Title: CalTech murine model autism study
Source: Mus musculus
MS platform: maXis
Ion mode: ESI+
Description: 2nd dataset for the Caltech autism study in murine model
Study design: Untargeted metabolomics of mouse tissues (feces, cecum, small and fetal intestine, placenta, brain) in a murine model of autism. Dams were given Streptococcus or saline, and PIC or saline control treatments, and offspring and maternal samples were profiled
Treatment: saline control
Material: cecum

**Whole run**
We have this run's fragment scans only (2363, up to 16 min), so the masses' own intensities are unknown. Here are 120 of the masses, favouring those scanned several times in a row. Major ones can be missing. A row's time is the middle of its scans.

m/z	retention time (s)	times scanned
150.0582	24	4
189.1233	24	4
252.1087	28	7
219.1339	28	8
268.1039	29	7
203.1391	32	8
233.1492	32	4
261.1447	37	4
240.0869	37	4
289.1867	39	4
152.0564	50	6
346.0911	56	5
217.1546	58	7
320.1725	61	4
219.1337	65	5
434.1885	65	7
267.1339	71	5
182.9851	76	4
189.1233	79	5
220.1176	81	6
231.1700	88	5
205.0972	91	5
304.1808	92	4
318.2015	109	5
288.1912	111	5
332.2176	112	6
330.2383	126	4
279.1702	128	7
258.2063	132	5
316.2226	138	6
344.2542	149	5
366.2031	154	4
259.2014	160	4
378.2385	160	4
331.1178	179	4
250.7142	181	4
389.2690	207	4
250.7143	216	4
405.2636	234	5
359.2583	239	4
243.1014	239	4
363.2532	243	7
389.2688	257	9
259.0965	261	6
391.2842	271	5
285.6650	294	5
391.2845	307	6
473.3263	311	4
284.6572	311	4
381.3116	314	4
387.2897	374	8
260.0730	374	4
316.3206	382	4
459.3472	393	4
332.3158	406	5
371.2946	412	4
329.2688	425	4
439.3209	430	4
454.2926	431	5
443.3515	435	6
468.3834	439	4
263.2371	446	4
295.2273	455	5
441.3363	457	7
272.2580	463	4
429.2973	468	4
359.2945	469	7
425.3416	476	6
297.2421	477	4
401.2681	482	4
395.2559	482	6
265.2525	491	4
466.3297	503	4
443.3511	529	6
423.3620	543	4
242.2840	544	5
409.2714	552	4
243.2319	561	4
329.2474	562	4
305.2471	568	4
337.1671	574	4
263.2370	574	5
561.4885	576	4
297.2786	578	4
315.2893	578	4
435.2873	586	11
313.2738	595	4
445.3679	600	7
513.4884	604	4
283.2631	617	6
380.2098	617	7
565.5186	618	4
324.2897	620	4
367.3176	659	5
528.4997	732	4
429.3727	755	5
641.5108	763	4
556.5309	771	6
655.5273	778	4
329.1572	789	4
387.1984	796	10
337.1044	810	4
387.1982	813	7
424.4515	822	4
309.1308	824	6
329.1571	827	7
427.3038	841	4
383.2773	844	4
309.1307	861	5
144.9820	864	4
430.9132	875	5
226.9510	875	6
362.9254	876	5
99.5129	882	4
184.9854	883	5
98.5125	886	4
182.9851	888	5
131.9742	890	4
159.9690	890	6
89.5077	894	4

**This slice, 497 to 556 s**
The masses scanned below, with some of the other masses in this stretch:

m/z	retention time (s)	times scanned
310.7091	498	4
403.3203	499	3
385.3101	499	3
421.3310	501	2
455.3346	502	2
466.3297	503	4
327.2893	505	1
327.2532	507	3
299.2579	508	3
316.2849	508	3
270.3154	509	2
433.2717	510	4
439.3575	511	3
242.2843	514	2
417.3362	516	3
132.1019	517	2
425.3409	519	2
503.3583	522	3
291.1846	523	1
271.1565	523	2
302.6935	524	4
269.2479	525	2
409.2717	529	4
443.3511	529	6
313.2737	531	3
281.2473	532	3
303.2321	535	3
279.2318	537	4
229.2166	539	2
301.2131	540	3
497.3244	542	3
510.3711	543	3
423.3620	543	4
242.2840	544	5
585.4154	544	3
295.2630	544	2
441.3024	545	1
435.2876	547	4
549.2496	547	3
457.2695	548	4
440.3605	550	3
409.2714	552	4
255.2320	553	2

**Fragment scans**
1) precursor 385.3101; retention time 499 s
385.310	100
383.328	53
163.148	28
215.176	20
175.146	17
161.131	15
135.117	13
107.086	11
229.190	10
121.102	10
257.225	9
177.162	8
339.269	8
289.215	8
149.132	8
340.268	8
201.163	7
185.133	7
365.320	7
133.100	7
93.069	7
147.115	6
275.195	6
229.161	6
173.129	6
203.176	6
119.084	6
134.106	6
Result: Best ion formula, uncertain: C26H41O2+.

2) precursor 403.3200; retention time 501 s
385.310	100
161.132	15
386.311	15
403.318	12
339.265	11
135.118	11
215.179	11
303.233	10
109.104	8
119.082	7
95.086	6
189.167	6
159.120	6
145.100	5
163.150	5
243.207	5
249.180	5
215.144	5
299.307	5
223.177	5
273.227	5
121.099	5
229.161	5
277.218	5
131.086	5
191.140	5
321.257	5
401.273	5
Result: Ion formula C26H43O3+; adduct and structure open. This scan alone may not settle the call. Estimated probability 0.97.
Peaks: 95.086 C7H11+ | 131.086 C10H11+ | 145.100 C11H13+ | 161.132 C12H17+ | 215.179 C16H23+ | 321.257 C24H33+ | 385.310 C26H41O2+ (H2O lost) | 403.318 precursor

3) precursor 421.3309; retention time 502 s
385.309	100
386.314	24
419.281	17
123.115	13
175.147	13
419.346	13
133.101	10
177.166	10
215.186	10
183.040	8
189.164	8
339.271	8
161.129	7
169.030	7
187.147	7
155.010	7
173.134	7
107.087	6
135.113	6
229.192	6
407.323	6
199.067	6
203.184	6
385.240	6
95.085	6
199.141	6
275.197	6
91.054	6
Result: Ion formula C26H45O4+; adduct and structure open. Estimated probability 1.00. Likely class: Steroids and steroid derivatives.
Peaks: 91.054 C7H7+ | 95.085 C7H11+ | 133.101 C10H13+ | 187.147 C14H19+ | 189.164 C14H21+ | 385.309 C26H41O2+ (2 H2O lost)
Possible structures for C26H44O4 [M+H]+ (probability): Obeticholic acid, CCC1C(O)C2C3CCC(C(C)CCC(=O)O)C3(C)CCC2C2(C)CCC(O)CC12 18% | CCOC(=O)CCC(C)C1CCC2C3CCC4CC(O)CCC4(C)C3CC(O)C12C 12% | CCC1(O)CC2CC(O)CCC2(C)C2CCC3(C)C(C(C)CCC(=O)O)CCC3C21 8% | COC(=O)CCC(C)C1CCC2C3C(CCC12C)C1(C)CCC(O)CC1CC3(C)O 7% | CCOC(=O)CCC(C)C1CCC2C3C(O)CC4CC(O)CCC4(C)C3CCC12C 6% | other 49%

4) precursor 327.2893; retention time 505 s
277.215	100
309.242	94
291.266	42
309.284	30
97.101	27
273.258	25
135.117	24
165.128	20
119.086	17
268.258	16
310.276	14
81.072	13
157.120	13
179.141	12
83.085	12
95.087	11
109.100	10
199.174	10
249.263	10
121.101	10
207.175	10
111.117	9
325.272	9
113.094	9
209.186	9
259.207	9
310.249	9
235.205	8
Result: Ion formula C20H39O3+; adduct and structure open. Some main peaks are unassigned, so the spectrum may be mixed.

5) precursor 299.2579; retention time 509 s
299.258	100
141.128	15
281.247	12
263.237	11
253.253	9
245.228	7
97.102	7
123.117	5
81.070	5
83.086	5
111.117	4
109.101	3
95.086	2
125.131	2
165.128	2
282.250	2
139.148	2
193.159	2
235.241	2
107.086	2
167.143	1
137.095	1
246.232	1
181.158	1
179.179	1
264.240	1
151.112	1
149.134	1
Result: Ion formula C18H35O3+; adduct and structure open. Estimated probability 1.00. Likely class: Fatty Acyls.
Peaks: 81.070 C6H9+ | 83.086 C6H11+ | 95.086 C7H11+ | 97.102 C7H13+ | 107.086 C8H11+ | 109.101 C8H13+ | 111.117 C8H15+ | 123.117 C9H15+ | 125.131 C9H17+ | 139.148 C10H19+ | 141.128 C9H17O+ | 151.112 C10H15O+ | 167.143 C11H19O+ | 179.179 C13H23+ | 181.158 C12H21O+ | 235.241 C17H31+ (CH2O2 + H2O lost) | 253.253 C17H33O+ (CH2O2 lost) | 263.237 C18H31O+ (2 H2O lost) | 281.247 C18H33O2+ (H2O lost) | 299.258 precursor

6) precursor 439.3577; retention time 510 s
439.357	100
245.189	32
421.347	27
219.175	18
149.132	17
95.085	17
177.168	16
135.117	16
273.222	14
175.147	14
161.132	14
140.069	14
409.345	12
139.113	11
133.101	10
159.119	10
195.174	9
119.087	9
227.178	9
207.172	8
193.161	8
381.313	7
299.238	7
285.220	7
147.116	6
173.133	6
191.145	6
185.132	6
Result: Ion formula C30H47O2+; adduct and structure open. Estimated probability 1.00.
Peaks: 95.085 C7H11+ | 133.101 C10H13+ | 135.117 C10H15+ | 147.116 C11H15+ | 149.132 C11H17+ | 161.132 C12H17+ | 173.133 C13H17+ | 185.132 C14H17+ | 195.174 C13H23O+ | 219.175 C15H23O+ | 245.189 C17H25O+ | 285.220 C20H29O+ | 409.345 C29H45O+ (CH2O lost) | 421.347 C30H45O+ (H2O lost) | 439.357 precursor

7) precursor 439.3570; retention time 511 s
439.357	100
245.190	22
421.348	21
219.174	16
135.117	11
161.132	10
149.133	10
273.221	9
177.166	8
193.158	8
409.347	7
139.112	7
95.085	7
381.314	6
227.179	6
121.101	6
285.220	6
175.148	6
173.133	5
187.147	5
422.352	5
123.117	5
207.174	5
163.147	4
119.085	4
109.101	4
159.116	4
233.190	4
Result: Ion formula C30H47O2+; adduct and structure open. Estimated probability 1.00.
Peaks: 95.085 C7H11+ | 109.101 C8H13+ | 119.085 C9H11+ | 121.101 C9H13+ | 123.117 C9H15+ | 135.117 C10H15+ | 139.112 C9H15O+ | 149.133 C11H17+ | 159.116 C12H15+ | 161.132 C12H17+ | 173.133 C13H17+ | 175.148 C13H19+ | 187.147 C14H19+ | 193.158 C13H21O+ | 207.174 C14H23O+ | 219.174 C15H23O+ | 227.179 C17H23+ | 233.190 C16H25O+ | 245.190 C17H25O+ | 273.221 C19H29O+ | 381.314 C27H41O+ (C3H6O lost) | 409.347 C29H45O+ (CH2O lost) | 439.357 precursor

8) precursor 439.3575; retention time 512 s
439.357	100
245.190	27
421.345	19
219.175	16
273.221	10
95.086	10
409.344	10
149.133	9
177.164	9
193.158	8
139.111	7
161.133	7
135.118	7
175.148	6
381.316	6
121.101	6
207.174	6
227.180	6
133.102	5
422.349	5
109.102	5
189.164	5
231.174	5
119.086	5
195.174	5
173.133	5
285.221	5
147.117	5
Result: Ion formula C30H47O2+; adduct and structure open. Estimated probability 1.00.
Peaks: 95.086 C7H11+ | 109.102 C8H13+ | 119.086 C9H11+ | 121.101 C9H13+ | 139.111 C9H15O+ | 147.117 C11H15+ | 149.133 C11H17+ | 161.133 C12H17+ | 173.133 C13H17+ | 175.148 C13H19+ | 177.164 C13H21+ | 189.164 C14H21+ | 193.158 C13H21O+ | 195.174 C13H23O+ | 207.174 C14H23O+ | 219.175 C15H23O+ | 231.174 C16H23O+ | 245.190 C17H25O+ | 273.221 C19H29O+ | 285.221 C20H29O+ | 381.316 C27H41O+ (C3H6O lost) | 421.345 C30H45O+ (H2O lost) | 439.357 precursor

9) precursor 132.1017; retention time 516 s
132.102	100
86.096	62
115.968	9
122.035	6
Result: Ion C6H14NO2+, likely [M+H]+ of C6H13NO2; structure open. Estimated probability 0.98. Likely class: Carboxylic acids and derivatives.
Peaks: 86.096 C5H12N+ (CH2O2 lost) | 132.102 precursor

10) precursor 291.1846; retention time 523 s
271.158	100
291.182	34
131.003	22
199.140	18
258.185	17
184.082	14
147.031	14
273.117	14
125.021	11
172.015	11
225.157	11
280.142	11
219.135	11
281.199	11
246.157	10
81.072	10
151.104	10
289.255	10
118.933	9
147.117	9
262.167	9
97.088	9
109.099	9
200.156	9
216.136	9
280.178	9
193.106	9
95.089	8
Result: No annotation.

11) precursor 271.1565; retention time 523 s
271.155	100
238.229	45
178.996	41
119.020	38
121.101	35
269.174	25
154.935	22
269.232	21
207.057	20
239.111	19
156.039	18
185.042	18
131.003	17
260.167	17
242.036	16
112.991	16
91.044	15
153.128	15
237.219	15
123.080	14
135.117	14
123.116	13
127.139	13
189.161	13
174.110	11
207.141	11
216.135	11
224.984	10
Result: Neutral losses: CH2O2 + H2O to 207.141. By mass alone: 153.128 C10H17O+, 123.116 C9H15+, 121.101 C9H13+.

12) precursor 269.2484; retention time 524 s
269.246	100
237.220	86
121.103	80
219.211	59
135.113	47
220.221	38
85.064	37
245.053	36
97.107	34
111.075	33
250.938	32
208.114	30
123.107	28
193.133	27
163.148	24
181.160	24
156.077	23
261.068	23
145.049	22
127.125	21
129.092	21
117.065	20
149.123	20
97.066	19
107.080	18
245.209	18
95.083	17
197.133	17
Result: Ion formula C17H33O2+; adduct and structure open. This scan alone may not settle the call. Some main peaks are unassigned, so the spectrum may be mixed.

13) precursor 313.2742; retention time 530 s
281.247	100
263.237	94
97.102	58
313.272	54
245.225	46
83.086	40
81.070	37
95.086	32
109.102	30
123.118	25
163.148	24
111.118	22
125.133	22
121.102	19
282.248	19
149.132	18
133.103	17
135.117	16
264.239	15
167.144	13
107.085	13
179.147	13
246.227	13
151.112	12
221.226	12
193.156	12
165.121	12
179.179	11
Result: Ion formula C19H37O3+; adduct and structure open. Estimated probability 1.00.
Peaks: 81.070 C6H9+ | 83.086 C6H11+ | 95.086 C7H11+ | 97.102 C7H13+ | 107.085 C8H11+ | 111.118 C8H15+ | 121.102 C9H13+ | 125.133 C9H17+ | 135.117 C10H15+ | 149.132 C11H17+ | 151.112 C10H15O+ | 163.148 C12H19+ | 167.144 C11H19O+ | 179.179 C13H23+ | 221.226 C16H29+ (C3H8O3 lost) | 263.237 C18H31O+ | 281.247 C18H33O2+ (CH4O lost) | 313.272 precursor

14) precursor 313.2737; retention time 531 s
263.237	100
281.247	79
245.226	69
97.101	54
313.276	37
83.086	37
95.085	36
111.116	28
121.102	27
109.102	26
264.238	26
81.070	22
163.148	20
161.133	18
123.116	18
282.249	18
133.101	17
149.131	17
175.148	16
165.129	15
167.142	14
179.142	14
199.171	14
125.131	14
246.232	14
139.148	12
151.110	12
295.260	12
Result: Level 3: related to MG 18:2, with -C2H2O (-42.0106 Da). 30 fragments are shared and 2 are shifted. Ion C19H37O3+, neutral C19H36O3. The scaffold is a hypothesis.
Peaks: 81.070 C6H9+ | 83.086 C6H11+ | 95.085 C7H11+ | 97.101 C7H13+ | 109.102 C8H13+ | 111.116 C8H15+ | 121.102 C9H13+ | 123.116 C9H15+ | 133.101 C10H13+ | 139.148 C10H19+ | 161.133 C12H17+ | 163.148 C12H19+ | 245.226 C18H29+ | 263.237 C18H31O+ | 281.247 C18H33O2+ (CH4O lost) | 313.276 precursor

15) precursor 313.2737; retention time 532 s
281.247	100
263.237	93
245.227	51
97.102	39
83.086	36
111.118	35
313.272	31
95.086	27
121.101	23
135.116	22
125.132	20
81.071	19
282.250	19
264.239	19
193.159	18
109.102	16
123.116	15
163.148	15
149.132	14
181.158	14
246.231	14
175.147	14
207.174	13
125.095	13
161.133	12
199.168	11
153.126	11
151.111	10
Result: Ion formula C19H37O3+; adduct and structure open. Estimated probability 1.00.
Peaks: 83.086 C6H11+ | 95.086 C7H11+ | 97.102 C7H13+ | 109.102 C8H13+ | 111.118 C8H15+ | 121.101 C9H13+ | 123.116 C9H15+ | 125.132 C9H17+ | 135.116 C10H15+ | 149.132 C11H17+ | 151.111 C10H15O+ | 161.133 C12H17+ | 163.148 C12H19+ | 181.158 C12H21O+ | 245.227 C18H29+ | 263.237 C18H31O+ | 281.247 C18H33O2+ (CH4O lost) | 313.272 precursor

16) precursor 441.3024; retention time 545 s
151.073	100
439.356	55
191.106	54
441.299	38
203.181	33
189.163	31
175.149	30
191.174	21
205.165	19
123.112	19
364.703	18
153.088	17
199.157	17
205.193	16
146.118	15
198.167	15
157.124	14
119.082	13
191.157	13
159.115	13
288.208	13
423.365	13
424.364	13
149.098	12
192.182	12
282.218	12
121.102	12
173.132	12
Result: By mass alone: 146.118 C7H16NO2+.

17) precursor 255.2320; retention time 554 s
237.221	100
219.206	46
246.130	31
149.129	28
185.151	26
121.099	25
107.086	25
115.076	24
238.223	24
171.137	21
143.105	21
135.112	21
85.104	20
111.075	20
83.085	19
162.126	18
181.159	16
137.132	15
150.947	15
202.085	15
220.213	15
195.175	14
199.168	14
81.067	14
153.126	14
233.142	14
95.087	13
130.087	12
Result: Neutral losses: H2O to 237.221. By mass alone: 137.132 C10H17+.

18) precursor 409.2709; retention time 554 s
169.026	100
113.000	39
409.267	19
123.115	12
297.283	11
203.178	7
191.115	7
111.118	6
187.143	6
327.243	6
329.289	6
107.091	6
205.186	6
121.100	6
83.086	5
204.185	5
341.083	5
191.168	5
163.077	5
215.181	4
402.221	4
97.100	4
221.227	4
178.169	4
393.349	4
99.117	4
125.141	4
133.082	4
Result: By mass alone: 121.100 C9H13+, 83.086 C6H11+.

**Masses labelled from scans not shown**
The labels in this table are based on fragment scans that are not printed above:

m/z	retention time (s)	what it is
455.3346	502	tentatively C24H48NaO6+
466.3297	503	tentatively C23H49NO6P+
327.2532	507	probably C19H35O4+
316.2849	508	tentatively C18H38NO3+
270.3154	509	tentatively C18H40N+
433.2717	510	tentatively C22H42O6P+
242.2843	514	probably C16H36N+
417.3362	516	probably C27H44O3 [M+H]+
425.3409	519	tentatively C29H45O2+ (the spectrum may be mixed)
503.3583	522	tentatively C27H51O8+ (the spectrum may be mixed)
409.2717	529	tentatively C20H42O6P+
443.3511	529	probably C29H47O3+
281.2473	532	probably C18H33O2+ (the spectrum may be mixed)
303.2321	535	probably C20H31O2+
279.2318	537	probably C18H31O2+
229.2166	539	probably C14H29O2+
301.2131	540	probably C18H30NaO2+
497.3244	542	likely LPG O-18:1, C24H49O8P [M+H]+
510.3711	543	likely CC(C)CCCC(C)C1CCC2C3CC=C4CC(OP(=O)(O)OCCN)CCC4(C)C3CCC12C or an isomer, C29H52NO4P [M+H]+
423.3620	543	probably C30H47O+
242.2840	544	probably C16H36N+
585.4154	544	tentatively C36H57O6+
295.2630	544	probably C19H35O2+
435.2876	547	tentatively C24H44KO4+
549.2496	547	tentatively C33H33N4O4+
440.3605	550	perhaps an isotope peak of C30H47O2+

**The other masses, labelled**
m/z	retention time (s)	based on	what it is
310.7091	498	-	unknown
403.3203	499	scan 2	probably C26H43O3+
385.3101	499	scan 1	tentatively C26H41O2+
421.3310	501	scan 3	C26H45O4+
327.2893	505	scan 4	probably C20H39O3+ (the spectrum may be mixed)
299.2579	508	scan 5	C18H35O3+
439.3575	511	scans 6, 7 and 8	C30H47O2+
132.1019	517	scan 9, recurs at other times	probably C6H13NO2 [M+H]+ (perhaps background, or a peak's tail)
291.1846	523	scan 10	unknown
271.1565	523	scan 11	unknown
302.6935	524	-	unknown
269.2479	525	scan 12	probably C17H33O2+ (the spectrum may be mixed)
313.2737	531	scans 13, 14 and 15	C19H37O3+
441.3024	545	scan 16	unknown
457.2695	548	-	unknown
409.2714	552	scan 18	unknown
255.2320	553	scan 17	unknown